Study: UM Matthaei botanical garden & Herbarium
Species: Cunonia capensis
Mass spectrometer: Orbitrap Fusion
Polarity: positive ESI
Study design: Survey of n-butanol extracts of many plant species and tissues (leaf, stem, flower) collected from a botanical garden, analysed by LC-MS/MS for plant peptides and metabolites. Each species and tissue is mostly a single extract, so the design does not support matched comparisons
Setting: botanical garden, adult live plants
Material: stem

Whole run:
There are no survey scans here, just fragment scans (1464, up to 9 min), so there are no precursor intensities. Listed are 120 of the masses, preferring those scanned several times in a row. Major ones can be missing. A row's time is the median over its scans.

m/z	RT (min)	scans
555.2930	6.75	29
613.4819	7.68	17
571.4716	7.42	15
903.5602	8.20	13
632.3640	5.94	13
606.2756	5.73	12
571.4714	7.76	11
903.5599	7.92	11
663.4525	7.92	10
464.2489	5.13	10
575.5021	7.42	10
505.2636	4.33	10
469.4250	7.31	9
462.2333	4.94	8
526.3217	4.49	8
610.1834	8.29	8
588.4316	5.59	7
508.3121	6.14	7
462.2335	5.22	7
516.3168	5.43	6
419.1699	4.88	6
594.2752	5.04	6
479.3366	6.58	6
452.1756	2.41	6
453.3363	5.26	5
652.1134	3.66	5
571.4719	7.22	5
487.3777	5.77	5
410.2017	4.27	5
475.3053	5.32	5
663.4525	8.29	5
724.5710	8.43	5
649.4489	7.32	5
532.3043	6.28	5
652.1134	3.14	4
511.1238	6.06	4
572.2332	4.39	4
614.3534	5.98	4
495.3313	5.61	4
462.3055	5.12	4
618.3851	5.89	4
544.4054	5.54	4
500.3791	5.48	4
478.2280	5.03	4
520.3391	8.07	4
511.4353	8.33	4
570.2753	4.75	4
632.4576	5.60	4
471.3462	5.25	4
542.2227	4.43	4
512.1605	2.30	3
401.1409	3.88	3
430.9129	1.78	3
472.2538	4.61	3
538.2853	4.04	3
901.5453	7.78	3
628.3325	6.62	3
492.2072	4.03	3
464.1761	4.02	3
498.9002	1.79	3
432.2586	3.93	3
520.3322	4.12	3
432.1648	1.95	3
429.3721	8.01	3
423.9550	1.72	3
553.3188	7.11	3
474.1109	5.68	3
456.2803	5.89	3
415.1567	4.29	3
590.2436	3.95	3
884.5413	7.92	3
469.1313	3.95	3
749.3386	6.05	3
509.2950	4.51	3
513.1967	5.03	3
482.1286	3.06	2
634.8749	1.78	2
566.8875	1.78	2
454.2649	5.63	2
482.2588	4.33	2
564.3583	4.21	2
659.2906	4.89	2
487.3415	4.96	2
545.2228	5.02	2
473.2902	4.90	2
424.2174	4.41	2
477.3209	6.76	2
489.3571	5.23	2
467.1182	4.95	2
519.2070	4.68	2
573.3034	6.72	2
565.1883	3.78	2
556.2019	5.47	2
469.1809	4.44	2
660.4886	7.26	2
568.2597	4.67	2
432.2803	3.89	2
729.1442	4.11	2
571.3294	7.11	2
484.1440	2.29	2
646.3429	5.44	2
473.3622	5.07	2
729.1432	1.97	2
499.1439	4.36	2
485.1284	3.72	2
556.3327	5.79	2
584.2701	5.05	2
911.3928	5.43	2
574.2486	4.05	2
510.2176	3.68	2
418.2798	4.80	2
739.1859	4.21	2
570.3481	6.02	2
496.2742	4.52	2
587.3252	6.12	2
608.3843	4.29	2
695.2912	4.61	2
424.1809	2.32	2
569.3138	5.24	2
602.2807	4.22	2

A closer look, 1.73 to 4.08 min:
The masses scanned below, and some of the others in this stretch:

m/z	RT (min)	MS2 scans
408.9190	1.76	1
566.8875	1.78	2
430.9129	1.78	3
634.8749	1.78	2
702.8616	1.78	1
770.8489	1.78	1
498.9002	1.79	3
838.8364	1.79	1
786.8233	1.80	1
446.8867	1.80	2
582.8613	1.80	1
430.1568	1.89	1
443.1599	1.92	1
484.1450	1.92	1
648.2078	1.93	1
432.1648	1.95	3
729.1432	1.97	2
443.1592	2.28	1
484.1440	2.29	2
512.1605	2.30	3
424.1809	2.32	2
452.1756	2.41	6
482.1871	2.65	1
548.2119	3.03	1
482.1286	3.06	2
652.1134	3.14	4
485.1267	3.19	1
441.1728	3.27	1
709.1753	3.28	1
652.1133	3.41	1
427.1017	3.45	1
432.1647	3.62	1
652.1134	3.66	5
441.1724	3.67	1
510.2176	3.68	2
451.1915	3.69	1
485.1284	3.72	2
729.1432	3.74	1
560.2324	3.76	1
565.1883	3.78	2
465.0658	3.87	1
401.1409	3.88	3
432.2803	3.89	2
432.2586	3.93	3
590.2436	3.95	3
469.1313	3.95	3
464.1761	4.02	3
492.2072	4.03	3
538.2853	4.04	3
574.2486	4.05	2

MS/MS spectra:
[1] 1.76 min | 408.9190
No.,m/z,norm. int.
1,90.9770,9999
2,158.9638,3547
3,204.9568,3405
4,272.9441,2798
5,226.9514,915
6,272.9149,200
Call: Reads as inorganic or metal-containing ion. Estimated probability 0.80.

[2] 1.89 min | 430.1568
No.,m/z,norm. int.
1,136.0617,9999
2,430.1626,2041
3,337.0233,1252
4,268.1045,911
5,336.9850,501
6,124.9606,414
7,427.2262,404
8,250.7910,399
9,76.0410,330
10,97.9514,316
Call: Tentatively Nc1ncnc2c1ncn2C1OC(CO)C(OC2OC(CO)C(O)C(O)C2O)C1O or a related isomer (C16H23N5O9, [M+H]+). A better scan would help confirm this. Estimated probability 0.51.
Annotated peaks:
m/z 136.0617 C5H6N5+
m/z 268.1045 C10H14N5O4+
Ranked candidates for C16H23N5O9 [M+H]+:
Nc1ncnc2c1ncn2C1OC(CO)C(OC2OC(CO)C(O)C(O)C2O)C1O (0.22)
Nc1ncnc2c1ncn2C1OC(COC2OC(CO)C(O)C(O)C2O)C(O)C1O (in silico) (0.06)
none of these (0.72)

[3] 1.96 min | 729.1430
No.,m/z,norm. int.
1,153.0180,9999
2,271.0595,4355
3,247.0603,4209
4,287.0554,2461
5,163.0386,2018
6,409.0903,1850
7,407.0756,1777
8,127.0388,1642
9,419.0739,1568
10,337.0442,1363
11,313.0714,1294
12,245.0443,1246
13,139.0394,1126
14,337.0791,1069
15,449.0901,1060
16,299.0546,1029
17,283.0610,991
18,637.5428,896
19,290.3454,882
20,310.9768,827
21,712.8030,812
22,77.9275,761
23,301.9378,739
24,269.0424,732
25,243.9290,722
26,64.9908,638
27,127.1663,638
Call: Ion C37H29O16+, likely [M+H]+ of C37H28O16; structure open. Estimated probability 0.76.
Annotated peaks:
m/z 127.0388 C6H7O3+
m/z 139.0394 C7H7O3+
m/z 153.0180 C7H5O4+
m/z 163.0386 C9H7O3+
m/z 245.0443 C13H9O5+
m/z 247.0603 C13H11O5+
m/z 271.0595 C15H11O5+
m/z 283.0610 C16H11O5+
m/z 287.0554 C15H11O6+
m/z 299.0546 C16H11O6+
m/z 313.0714 C17H13O6+
m/z 407.0756 C22H15O8+

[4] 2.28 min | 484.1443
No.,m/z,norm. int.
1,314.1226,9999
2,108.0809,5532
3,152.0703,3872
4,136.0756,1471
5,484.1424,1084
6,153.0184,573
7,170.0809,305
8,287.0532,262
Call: Composition C21H26NO12+; not identified further. Estimated probability 1.00.
Annotated peaks:
m/z 108.0809 C7H10N+
m/z 136.0756 C8H10NO+
m/z 152.0703 C8H10NO2+
m/z 153.0184 C7H5O4+
m/z 314.1226 C14H20NO7+
m/z 484.1424 precursor

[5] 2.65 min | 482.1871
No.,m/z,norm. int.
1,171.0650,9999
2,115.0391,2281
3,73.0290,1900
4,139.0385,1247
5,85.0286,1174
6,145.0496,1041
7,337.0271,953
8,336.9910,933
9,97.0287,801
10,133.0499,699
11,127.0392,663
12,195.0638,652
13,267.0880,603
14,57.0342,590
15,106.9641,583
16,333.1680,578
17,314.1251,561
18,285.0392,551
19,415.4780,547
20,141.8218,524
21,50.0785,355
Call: Ion C19H32NO13+, likely [M+NH4]+ of C19H28O13; structure open. Estimated probability 0.96. Likely class: Organooxygen compounds.
Annotated peaks:
m/z 57.0342 C3H5O+
m/z 73.0290 C3H5O2+
m/z 85.0286 C4H5O2+
m/z 97.0287 C5H5O2+
m/z 115.0391 C5H7O3+
m/z 127.0392 C6H7O3+
m/z 133.0499 C5H9O4+
m/z 139.0385 C7H7O3+
m/z 145.0496 C6H9O4+
m/z 171.0650 C8H11O4+
Ranked candidates for C19H28O13 [M+NH4]+:
COc1cc(OC2OC(COC3OCC(O)C(O)C3O)C(O)C(O)C2O)cc(OC)c1O (in silico) (0.15)
COc1cc(O)cc(OC)c1OC1OC(COC2OCC(O)C(O)C2O)C(O)C(O)C1O (0.08)
none of these (0.77)

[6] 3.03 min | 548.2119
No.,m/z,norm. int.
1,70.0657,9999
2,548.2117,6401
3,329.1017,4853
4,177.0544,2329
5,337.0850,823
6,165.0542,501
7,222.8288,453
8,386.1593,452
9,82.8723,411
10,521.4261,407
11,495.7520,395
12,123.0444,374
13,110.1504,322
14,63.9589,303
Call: Ion C27H34NO11+, likely [M+H]+ of C27H33NO11; structure open. Estimated probability 0.94. Likely class: Flavonoids.
Annotated peaks:
m/z 70.0657 C4H8N+
m/z 165.0542 C9H9O3+
m/z 177.0544 C10H9O3+
m/z 329.1017 C18H17O6+
m/z 386.1593 C21H24NO6+
m/z 548.2117 precursor

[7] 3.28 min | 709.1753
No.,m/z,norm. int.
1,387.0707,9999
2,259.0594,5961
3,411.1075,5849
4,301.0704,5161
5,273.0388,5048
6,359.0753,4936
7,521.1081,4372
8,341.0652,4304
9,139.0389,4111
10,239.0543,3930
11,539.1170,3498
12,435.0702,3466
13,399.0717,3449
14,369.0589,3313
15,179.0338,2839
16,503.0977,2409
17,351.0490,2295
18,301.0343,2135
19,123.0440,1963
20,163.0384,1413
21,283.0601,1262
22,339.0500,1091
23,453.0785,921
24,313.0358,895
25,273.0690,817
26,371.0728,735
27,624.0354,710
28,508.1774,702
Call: Ion formula probably C35H33O16+. Estimated probability 0.57.
Annotated peaks:
m/z 123.0440 C7H7O2+
m/z 139.0389 C7H7O3+
m/z 163.0384 C9H7O3+
m/z 179.0338 C9H7O4+
m/z 239.0543 C11H11O6+
m/z 259.0594 C14H11O5+
m/z 273.0388 C14H9O6+
m/z 283.0601 C16H11O5+
m/z 301.0343 C15H9O7+
m/z 301.0704 C16H13O6+
m/z 339.0500 C18H11O7+
m/z 341.0652 C18H13O7+
m/z 351.0490 C19H11O7+
m/z 359.0753 C18H15O8+
m/z 387.0707 C19H15O9+
m/z 399.0717 C20H15O9+
m/z 411.1075 C22H19O8+
m/z 435.0702 C23H15O9+
m/z 503.0977 C27H19O10+
m/z 521.1081 C27H21O11+
m/z 539.1170 C27H23O12+

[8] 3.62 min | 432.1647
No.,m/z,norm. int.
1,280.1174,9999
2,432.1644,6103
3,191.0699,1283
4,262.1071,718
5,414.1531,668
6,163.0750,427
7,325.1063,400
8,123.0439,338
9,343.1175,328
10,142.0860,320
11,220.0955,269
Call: Ion C22H26NO8+, likely [M+H]+ of C22H25NO8; structure open. Estimated probability 0.81.
Annotated peaks:
m/z 163.0750 C10H11O2+
m/z 191.0699 C11H11O3+
m/z 262.1071 C14H16NO4+
m/z 280.1174 C14H18NO5+
m/z 325.1063 C19H17O5+
m/z 432.1644 precursor

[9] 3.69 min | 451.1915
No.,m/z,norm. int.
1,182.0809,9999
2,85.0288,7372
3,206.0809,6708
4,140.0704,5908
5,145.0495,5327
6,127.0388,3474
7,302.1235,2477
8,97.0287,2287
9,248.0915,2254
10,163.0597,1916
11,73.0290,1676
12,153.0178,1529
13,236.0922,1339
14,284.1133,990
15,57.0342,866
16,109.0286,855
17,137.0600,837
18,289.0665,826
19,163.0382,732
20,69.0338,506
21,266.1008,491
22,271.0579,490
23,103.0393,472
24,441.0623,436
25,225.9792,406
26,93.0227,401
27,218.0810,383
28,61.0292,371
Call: Ion C18H31N2O11+, likely [M+NH4]+ of C18H27NO11; structure open. Estimated probability 0.96.
Annotated peaks:
m/z 57.0342 C3H5O+
m/z 69.0338 C4H5O+
m/z 73.0290 C3H5O2+
m/z 85.0288 C4H5O2+
m/z 97.0287 C5H5O2+
m/z 103.0393 C4H7O3+
m/z 109.0286 C6H5O2+
m/z 127.0388 C6H7O3+
m/z 137.0600 C8H9O2+
m/z 140.0704 C7H10NO2+
m/z 145.0495 C6H9O4+
m/z 153.0178 C7H5O4+
m/z 163.0382 C9H7O3+
m/z 163.0597 C6H11O5+
m/z 182.0809 C9H12NO3+
m/z 206.0809 C11H12NO3+
m/z 236.0922 C12H14NO4+
m/z 248.0915 C13H14NO4+
m/z 284.1133 C13H18NO6+
m/z 289.0665 C10H13N2O8+
m/z 302.1235 C13H20NO7+

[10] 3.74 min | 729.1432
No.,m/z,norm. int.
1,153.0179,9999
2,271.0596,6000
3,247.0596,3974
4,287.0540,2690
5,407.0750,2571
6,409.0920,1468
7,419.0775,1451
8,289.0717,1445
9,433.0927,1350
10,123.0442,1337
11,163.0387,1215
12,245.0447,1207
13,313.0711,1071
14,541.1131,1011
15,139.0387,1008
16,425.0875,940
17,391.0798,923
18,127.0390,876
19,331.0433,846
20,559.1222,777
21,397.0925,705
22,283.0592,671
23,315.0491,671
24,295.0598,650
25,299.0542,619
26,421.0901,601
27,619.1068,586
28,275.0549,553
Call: Ion C37H29O16+, likely [M+H]+ of C37H28O16; structure open. Estimated probability 0.78.
Annotated peaks:
m/z 123.0442 C7H7O2+
m/z 127.0390 C6H7O3+
m/z 139.0387 C7H7O3+
m/z 153.0179 C7H5O4+
m/z 163.0387 C9H7O3+
m/z 245.0447 C13H9O5+
m/z 247.0596 C13H11O5+
m/z 271.0596 C15H11O5+
m/z 275.0549 C14H11O6+
m/z 283.0592 C16H11O5+
m/z 289.0717 C15H13O6+
m/z 295.0598 C17H11O5+
m/z 299.0542 C16H11O6+
m/z 313.0711 C17H13O6+
m/z 315.0491 C16H11O7+
m/z 397.0925 C21H17O8+
m/z 407.0750 C22H15O8+
m/z 409.0920 C22H17O8+
m/z 425.0875 C22H17O9+
m/z 433.0927 C24H17O8+
m/z 541.1131 C30H21O10+
m/z 559.1222 C30H23O11+
m/z 619.1068 C31H23O14+

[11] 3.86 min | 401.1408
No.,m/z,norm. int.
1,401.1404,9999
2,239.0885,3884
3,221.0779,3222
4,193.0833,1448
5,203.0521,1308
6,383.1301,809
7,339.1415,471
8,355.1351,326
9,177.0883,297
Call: Ion C16H26NaO10+, likely [M+Na]+ of C16H26O10; structure open. Estimated probability 0.96.
Annotated peaks:
m/z 177.0883 C9H14NaO2+
m/z 193.0833 C9H14NaO3+
m/z 203.0521 C6H12NaO6+
m/z 221.0779 C10H14NaO4+
m/z 239.0885 C10H16NaO5+
m/z 339.1415 C15H24NaO7+
m/z 401.1404 precursor

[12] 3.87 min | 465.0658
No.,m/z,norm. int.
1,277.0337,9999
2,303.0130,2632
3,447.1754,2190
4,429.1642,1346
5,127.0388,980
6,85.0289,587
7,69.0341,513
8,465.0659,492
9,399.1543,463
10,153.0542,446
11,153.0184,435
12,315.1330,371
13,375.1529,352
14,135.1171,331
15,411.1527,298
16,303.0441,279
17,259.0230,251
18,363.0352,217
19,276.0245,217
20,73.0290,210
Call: Ion C20H17O13+, likely [M+H-H2O]+ of C20H18O14; structure open. Estimated probability 0.76. Likely class: Tannins.
Annotated peaks:
m/z 69.0341 C4H5O+
m/z 85.0289 C4H5O2+
m/z 127.0388 C6H7O3+
m/z 153.0184 C7H5O4+
m/z 153.0542 C8H9O3+
m/z 277.0337 C13H9O7+
m/z 465.0659 precursor
Ranked candidates for C20H18O14 [M+H-H2O]+:
O=C1OCC2OC(O)C(O)C(OC(=O)c3cc(O)c(O)c(O)c3-c3c1cc(O)c(O)c3O)C2O (0.05)
O=C1OCC2OC(O)C(OC(=O)c3cc(O)c(O)c(O)c3-c3c1cc(O)c(O)c3O)C(O)C2O (0.04)
O=C1OC2C(O)OC(CO)C(O)C2OC(=O)c2cc(O)c(O)c(O)c2-c2c1cc(O)c(O)c2O (0.04)
O=CC(O)C1OC(=O)c2cc(O)c(O)c(O)c2-c2c(cc(O)c(O)c2O)C(=O)OCC(O)C1O (0.04)
O=C1OCC2OC(O)C(O)C(O)C2OC(=O)c2cc(O)c(O)c(O)c2-c2c1cc(O)c(O)c2O (0.04)
none of these (0.79)

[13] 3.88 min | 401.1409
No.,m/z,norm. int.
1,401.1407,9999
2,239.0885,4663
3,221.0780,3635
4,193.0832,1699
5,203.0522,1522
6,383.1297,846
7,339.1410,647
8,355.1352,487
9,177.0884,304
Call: Ion C16H26NaO10+, likely [M+Na]+ of C16H26O10; structure open. Estimated probability 0.96.
Annotated peaks:
m/z 177.0884 C9H14NaO2+
m/z 193.0832 C9H14NaO3+
m/z 203.0522 C6H12NaO6+
m/z 221.0780 C10H14NaO4+
m/z 239.0885 C10H16NaO5+
m/z 339.1410 C15H24NaO7+
m/z 401.1407 precursor

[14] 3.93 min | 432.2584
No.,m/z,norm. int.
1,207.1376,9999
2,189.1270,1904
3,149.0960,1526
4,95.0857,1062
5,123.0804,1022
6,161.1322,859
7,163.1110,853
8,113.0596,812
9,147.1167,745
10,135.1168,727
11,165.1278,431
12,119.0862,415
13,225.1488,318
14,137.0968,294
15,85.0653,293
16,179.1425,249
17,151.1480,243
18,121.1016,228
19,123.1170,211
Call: Ion C21H38NO8+, likely [M+NH4]+ of C21H34O8; structure open. Estimated probability 0.95.
Annotated peaks:
m/z 95.0857 C7H11+
m/z 113.0596 C6H9O2+
m/z 119.0862 C9H11+
m/z 123.0804 C8H11O+
m/z 135.1168 C10H15+
m/z 147.1167 C11H15+
m/z 149.0960 C10H13O+
m/z 161.1322 C12H17+
m/z 163.1110 C11H15O+
m/z 165.1278 C11H17O+
m/z 189.1270 C13H17O+
m/z 207.1376 C13H19O2+

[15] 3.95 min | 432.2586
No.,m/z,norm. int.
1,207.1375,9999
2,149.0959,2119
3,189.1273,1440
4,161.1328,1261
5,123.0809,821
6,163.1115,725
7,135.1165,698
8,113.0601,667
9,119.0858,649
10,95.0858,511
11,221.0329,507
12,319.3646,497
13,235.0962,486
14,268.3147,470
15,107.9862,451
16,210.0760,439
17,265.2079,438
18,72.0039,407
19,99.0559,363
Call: Ion C21H38NO8+, likely [M+NH4]+ of C21H34O8; structure open. Estimated probability 0.92.
Annotated peaks:
m/z 95.0858 C7H11+
m/z 113.0601 C6H9O2+
m/z 119.0858 C9H11+
m/z 123.0809 C8H11O+
m/z 135.1165 C10H15+
m/z 149.0959 C10H13O+
m/z 161.1328 C12H17+
m/z 163.1115 C11H15O+
m/z 189.1273 C13H17O+
m/z 207.1375 C13H19O2+
m/z 210.0760 C10H12NO4+
m/z 235.0962 C13H15O4+

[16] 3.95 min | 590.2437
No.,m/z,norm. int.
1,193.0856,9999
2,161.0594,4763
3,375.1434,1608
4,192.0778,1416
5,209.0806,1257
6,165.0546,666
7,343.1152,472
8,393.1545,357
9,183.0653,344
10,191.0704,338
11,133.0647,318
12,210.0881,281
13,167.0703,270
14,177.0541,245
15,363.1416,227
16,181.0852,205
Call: Ion C26H40NO14+, likely [M+NH4]+ of C26H36O14; structure open. Estimated probability 0.92.
Annotated peaks:
m/z 161.0594 C10H9O2+
m/z 165.0546 C9H9O3+
m/z 192.0778 C11H12O3+•
m/z 193.0856 C11H13O3+
m/z 209.0806 C11H13O4+
Ranked candidates for C26H36O14 [M+NH4]+:
COc1cc(C(OC2OC(CO)C(O)C(O)C2O)C(CO)Oc2c(OC)cc(CO)cc2OC)cc(OC)c1O (in silico) (0.09)
COc1cc(C(O)C(CO)Oc2c(OC)cc(COC3OC(CO)C(O)C(O)C3O)cc2OC)cc(OC)c1O (in silico) (0.06)
none of these (0.85)

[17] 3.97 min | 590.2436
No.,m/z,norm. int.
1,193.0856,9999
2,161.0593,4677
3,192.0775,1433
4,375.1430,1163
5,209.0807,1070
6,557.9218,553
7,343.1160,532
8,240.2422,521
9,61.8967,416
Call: Ion C26H40NO14+, likely [M+NH4]+ of C26H36O14; structure open. Estimated probability 0.92.
Annotated peaks:
m/z 161.0593 C10H9O2+
m/z 192.0775 C11H12O3+•
m/z 193.0856 C11H13O3+
m/z 209.0807 C11H13O4+
Ranked candidates for C26H36O14 [M+NH4]+:
COc1cc(C(OC2OC(CO)C(O)C(O)C2O)C(CO)Oc2c(OC)cc(CO)cc2OC)cc(OC)c1O (in silico) (0.09)
COc1cc(C(O)C(CO)Oc2c(OC)cc(COC3OC(CO)C(O)C(O)C3O)cc2OC)cc(OC)c1O (in silico) (0.06)
none of these (0.85)

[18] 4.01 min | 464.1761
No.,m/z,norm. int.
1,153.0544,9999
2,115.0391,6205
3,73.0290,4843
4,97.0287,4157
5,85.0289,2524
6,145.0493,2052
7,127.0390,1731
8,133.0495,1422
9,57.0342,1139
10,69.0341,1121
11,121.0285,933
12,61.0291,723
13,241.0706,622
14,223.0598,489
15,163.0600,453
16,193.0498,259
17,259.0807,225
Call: Putatively Gaultherin (C19H26O12, [M+NH4]+): COC(=O)c1ccccc1OC1OC(COC2OCC(O)C(O)C2O)C(O)C(O)C1O Stereochemistry is not determined.
Annotated peaks:
m/z 57.0342 C3H5O+
m/z 61.0291 C2H5O2+
m/z 69.0341 C4H5O+
m/z 73.0290 C3H5O2+
m/z 85.0289 C4H5O2+
m/z 97.0287 C5H5O2+
m/z 115.0391 C5H7O3+
m/z 121.0285 C7H5O2+
m/z 127.0390 C6H7O3+
m/z 133.0495 C5H9O4+
m/z 145.0493 C6H9O4+
m/z 153.0544 C8H9O3+
m/z 163.0600 C6H11O5+
m/z 193.0498 C10H9O4+
m/z 223.0598 C11H11O5+
m/z 241.0706 C11H13O6+
m/z 259.0807 C11H15O7+

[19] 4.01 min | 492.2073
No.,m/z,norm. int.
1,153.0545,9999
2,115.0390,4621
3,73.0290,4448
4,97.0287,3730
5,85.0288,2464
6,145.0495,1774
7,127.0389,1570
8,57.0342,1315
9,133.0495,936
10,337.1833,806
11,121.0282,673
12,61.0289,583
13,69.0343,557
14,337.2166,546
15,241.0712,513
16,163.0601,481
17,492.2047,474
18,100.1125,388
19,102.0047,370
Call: Ion C21H34NO12+, likely [M+NH4]+ of C21H30O12; structure open. Estimated probability 1.00.
Annotated peaks:
m/z 57.0342 C3H5O+
m/z 61.0289 C2H5O2+
m/z 69.0343 C4H5O+
m/z 73.0290 C3H5O2+
m/z 85.0288 C4H5O2+
m/z 97.0287 C5H5O2+
m/z 115.0390 C5H7O3+
m/z 121.0282 C7H5O2+
m/z 127.0389 C6H7O3+
m/z 133.0495 C5H9O4+
m/z 145.0495 C6H9O4+
m/z 153.0545 C8H9O3+
m/z 163.0601 C6H11O5+
m/z 241.0712 C11H13O6+
m/z 492.2047 precursor

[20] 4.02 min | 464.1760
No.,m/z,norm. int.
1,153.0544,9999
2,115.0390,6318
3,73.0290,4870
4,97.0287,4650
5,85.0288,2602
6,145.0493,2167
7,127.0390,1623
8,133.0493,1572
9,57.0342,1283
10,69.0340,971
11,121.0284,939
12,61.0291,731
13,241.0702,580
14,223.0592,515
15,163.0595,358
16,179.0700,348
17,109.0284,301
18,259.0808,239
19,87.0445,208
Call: [M+NH4]+, C19H26O12, OC1COC(OCC2OC(Oc3ccccc3C(=O)OC)C(O)C(O)C2O)C(O)C1O, Gaultherin [level 2] Isomers are not excluded.
Annotated peaks:
m/z 57.0342 C3H5O+
m/z 61.0291 C2H5O2+
m/z 69.0340 C4H5O+
m/z 73.0290 C3H5O2+
m/z 85.0288 C4H5O2+
m/z 87.0445 C4H7O2+
m/z 97.0287 C5H5O2+
m/z 109.0284 C6H5O2+
m/z 115.0390 C5H7O3+
m/z 121.0284 C7H5O2+
m/z 127.0390 C6H7O3+
m/z 133.0493 C5H9O4+
m/z 145.0493 C6H9O4+
m/z 153.0544 C8H9O3+
m/z 163.0595 C6H11O5+
m/z 223.0592 C11H11O5+
m/z 241.0702 C11H13O6+
m/z 259.0808 C11H15O7+

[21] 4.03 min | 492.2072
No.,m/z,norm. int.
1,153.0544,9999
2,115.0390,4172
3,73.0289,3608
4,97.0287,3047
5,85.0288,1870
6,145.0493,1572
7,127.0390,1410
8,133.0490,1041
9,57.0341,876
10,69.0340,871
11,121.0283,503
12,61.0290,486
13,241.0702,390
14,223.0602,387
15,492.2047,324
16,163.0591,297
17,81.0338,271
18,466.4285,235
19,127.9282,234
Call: Ion C21H34NO12+, likely [M+NH4]+ of C21H30O12; structure open. Estimated probability 1.00.
Annotated peaks:
m/z 57.0341 C3H5O+
m/z 61.0290 C2H5O2+
m/z 69.0340 C4H5O+
m/z 73.0289 C3H5O2+
m/z 85.0288 C4H5O2+
m/z 97.0287 C5H5O2+
m/z 115.0390 C5H7O3+
m/z 121.0283 C7H5O2+
m/z 127.0390 C6H7O3+
m/z 133.0490 C5H9O4+
m/z 145.0493 C6H9O4+
m/z 153.0544 C8H9O3+
m/z 492.2047 precursor

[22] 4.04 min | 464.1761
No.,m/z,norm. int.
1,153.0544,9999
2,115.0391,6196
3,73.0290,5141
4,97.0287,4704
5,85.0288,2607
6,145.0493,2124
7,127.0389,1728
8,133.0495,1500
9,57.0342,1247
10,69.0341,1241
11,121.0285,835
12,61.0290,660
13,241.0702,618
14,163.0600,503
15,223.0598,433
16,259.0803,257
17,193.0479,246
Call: Level 2: Gaultherin | C19H26O12 | [M+NH4]+ | COC(=O)c1ccccc1OC1OC(COC2OCC(O)C(O)C2O)C(O)C(O)C1O A positional isomer or stereoisomer could give the same spectrum. Class: Organooxygen compounds.
Annotated peaks:
m/z 57.0342 C3H5O+
m/z 61.0290 C2H5O2+
m/z 69.0341 C4H5O+
m/z 73.0290 C3H5O2+
m/z 85.0288 C4H5O2+
m/z 97.0287 C5H5O2+
m/z 115.0391 C5H7O3+
m/z 121.0285 C7H5O2+
m/z 127.0389 C6H7O3+
m/z 133.0495 C5H9O4+
m/z 145.0493 C6H9O4+
m/z 153.0544 C8H9O3+
m/z 163.0600 C6H11O5+
m/z 223.0598 C11H11O5+
m/z 241.0702 C11H13O6+
m/z 259.0803 C11H15O7+

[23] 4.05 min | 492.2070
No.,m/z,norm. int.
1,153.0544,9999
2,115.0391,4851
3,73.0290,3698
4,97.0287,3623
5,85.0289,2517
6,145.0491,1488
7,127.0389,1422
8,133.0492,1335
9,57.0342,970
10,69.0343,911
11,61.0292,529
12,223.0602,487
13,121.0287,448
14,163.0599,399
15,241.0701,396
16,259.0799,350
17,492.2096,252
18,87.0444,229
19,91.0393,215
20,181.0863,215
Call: Ion C21H34NO12+, likely [M+NH4]+ of C21H30O12; structure open. Estimated probability 0.98.
Annotated peaks:
m/z 57.0342 C3H5O+
m/z 61.0292 C2H5O2+
m/z 69.0343 C4H5O+
m/z 73.0290 C3H5O2+
m/z 85.0289 C4H5O2+
m/z 97.0287 C5H5O2+
m/z 115.0391 C5H7O3+
m/z 121.0287 C7H5O2+
m/z 127.0389 C6H7O3+
m/z 133.0492 C5H9O4+
m/z 145.0491 C6H9O4+
m/z 153.0544 C8H9O3+
m/z 223.0602 C11H11O5+
m/z 492.2096 precursor

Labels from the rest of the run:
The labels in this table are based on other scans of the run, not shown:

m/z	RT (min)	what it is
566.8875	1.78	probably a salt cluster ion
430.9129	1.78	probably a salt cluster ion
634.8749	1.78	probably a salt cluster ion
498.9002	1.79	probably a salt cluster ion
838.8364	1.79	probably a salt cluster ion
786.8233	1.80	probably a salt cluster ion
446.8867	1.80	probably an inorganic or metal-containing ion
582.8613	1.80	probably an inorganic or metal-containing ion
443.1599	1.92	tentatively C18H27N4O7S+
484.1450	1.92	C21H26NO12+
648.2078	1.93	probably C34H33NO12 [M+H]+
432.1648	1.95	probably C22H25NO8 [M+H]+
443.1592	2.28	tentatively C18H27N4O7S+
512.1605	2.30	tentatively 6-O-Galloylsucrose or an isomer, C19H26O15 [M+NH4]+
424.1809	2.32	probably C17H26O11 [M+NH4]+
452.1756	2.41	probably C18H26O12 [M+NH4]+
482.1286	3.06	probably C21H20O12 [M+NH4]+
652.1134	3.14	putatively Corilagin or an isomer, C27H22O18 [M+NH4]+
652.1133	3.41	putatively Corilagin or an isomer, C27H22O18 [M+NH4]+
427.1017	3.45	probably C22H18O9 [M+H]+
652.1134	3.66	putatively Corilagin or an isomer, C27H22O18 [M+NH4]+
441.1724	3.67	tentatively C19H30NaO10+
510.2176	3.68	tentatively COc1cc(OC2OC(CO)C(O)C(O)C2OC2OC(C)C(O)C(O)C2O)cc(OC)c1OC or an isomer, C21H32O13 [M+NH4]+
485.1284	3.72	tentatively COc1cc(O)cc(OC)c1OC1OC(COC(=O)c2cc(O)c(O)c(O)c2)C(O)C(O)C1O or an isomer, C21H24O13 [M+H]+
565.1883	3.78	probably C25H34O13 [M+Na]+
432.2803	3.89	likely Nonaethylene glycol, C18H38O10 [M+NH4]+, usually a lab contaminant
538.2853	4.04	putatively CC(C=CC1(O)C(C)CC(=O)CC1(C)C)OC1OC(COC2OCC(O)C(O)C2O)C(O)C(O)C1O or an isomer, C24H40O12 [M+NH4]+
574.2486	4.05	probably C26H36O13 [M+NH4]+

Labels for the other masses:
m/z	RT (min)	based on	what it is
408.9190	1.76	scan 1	probably an inorganic or metal-containing ion
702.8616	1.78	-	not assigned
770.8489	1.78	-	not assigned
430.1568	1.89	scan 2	tentatively Nc1ncnc2c1ncn2C1OC(CO)C(OC2OC(CO)C(O)C(O)C2O)C1O or an isomer, C16H23N5O9 [M+H]+
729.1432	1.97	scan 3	probably C37H28O16 [M+H]+
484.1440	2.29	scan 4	C21H26NO12+
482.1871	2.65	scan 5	probably C19H28O13 [M+NH4]+
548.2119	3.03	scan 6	probably C27H33NO11 [M+H]+
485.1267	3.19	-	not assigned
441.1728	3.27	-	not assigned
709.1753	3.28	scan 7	tentatively C35H33O16+
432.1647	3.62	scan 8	probably C22H25NO8 [M+H]+
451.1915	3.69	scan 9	probably C18H27NO11 [M+NH4]+
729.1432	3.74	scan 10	probably C37H28O16 [M+H]+
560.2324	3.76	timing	probably [M+NH4]+ of the molecule that gives 565.1883 (C25H34O13)
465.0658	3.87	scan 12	probably C20H18O14 [M+H-H2O]+
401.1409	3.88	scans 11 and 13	probably C16H26O10 [M+Na]+
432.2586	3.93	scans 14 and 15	probably C21H34O8 [M+NH4]+
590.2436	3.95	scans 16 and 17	probably C26H36O14 [M+NH4]+
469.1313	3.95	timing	probably [M+Na]+ of the molecule that gives 464.1761 (putatively Gaultherin or an isomer)
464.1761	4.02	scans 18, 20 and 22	putatively Gaultherin or an isomer, C19H26O12 [M+NH4]+
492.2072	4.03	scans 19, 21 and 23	probably C21H30O12 [M+NH4]+

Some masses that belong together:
- At 3.78 min, 2 masses probably come from one molecule, C25H34O13: 565.1883 [M+Na]+ and 560.2324 [M+NH4]+.
- At 4.02 min, 2 masses probably come from one molecule, putatively Gaultherin or an isomer (C19H26O12): 464.1761 [M+NH4]+ and 469.1313 [M+Na]+.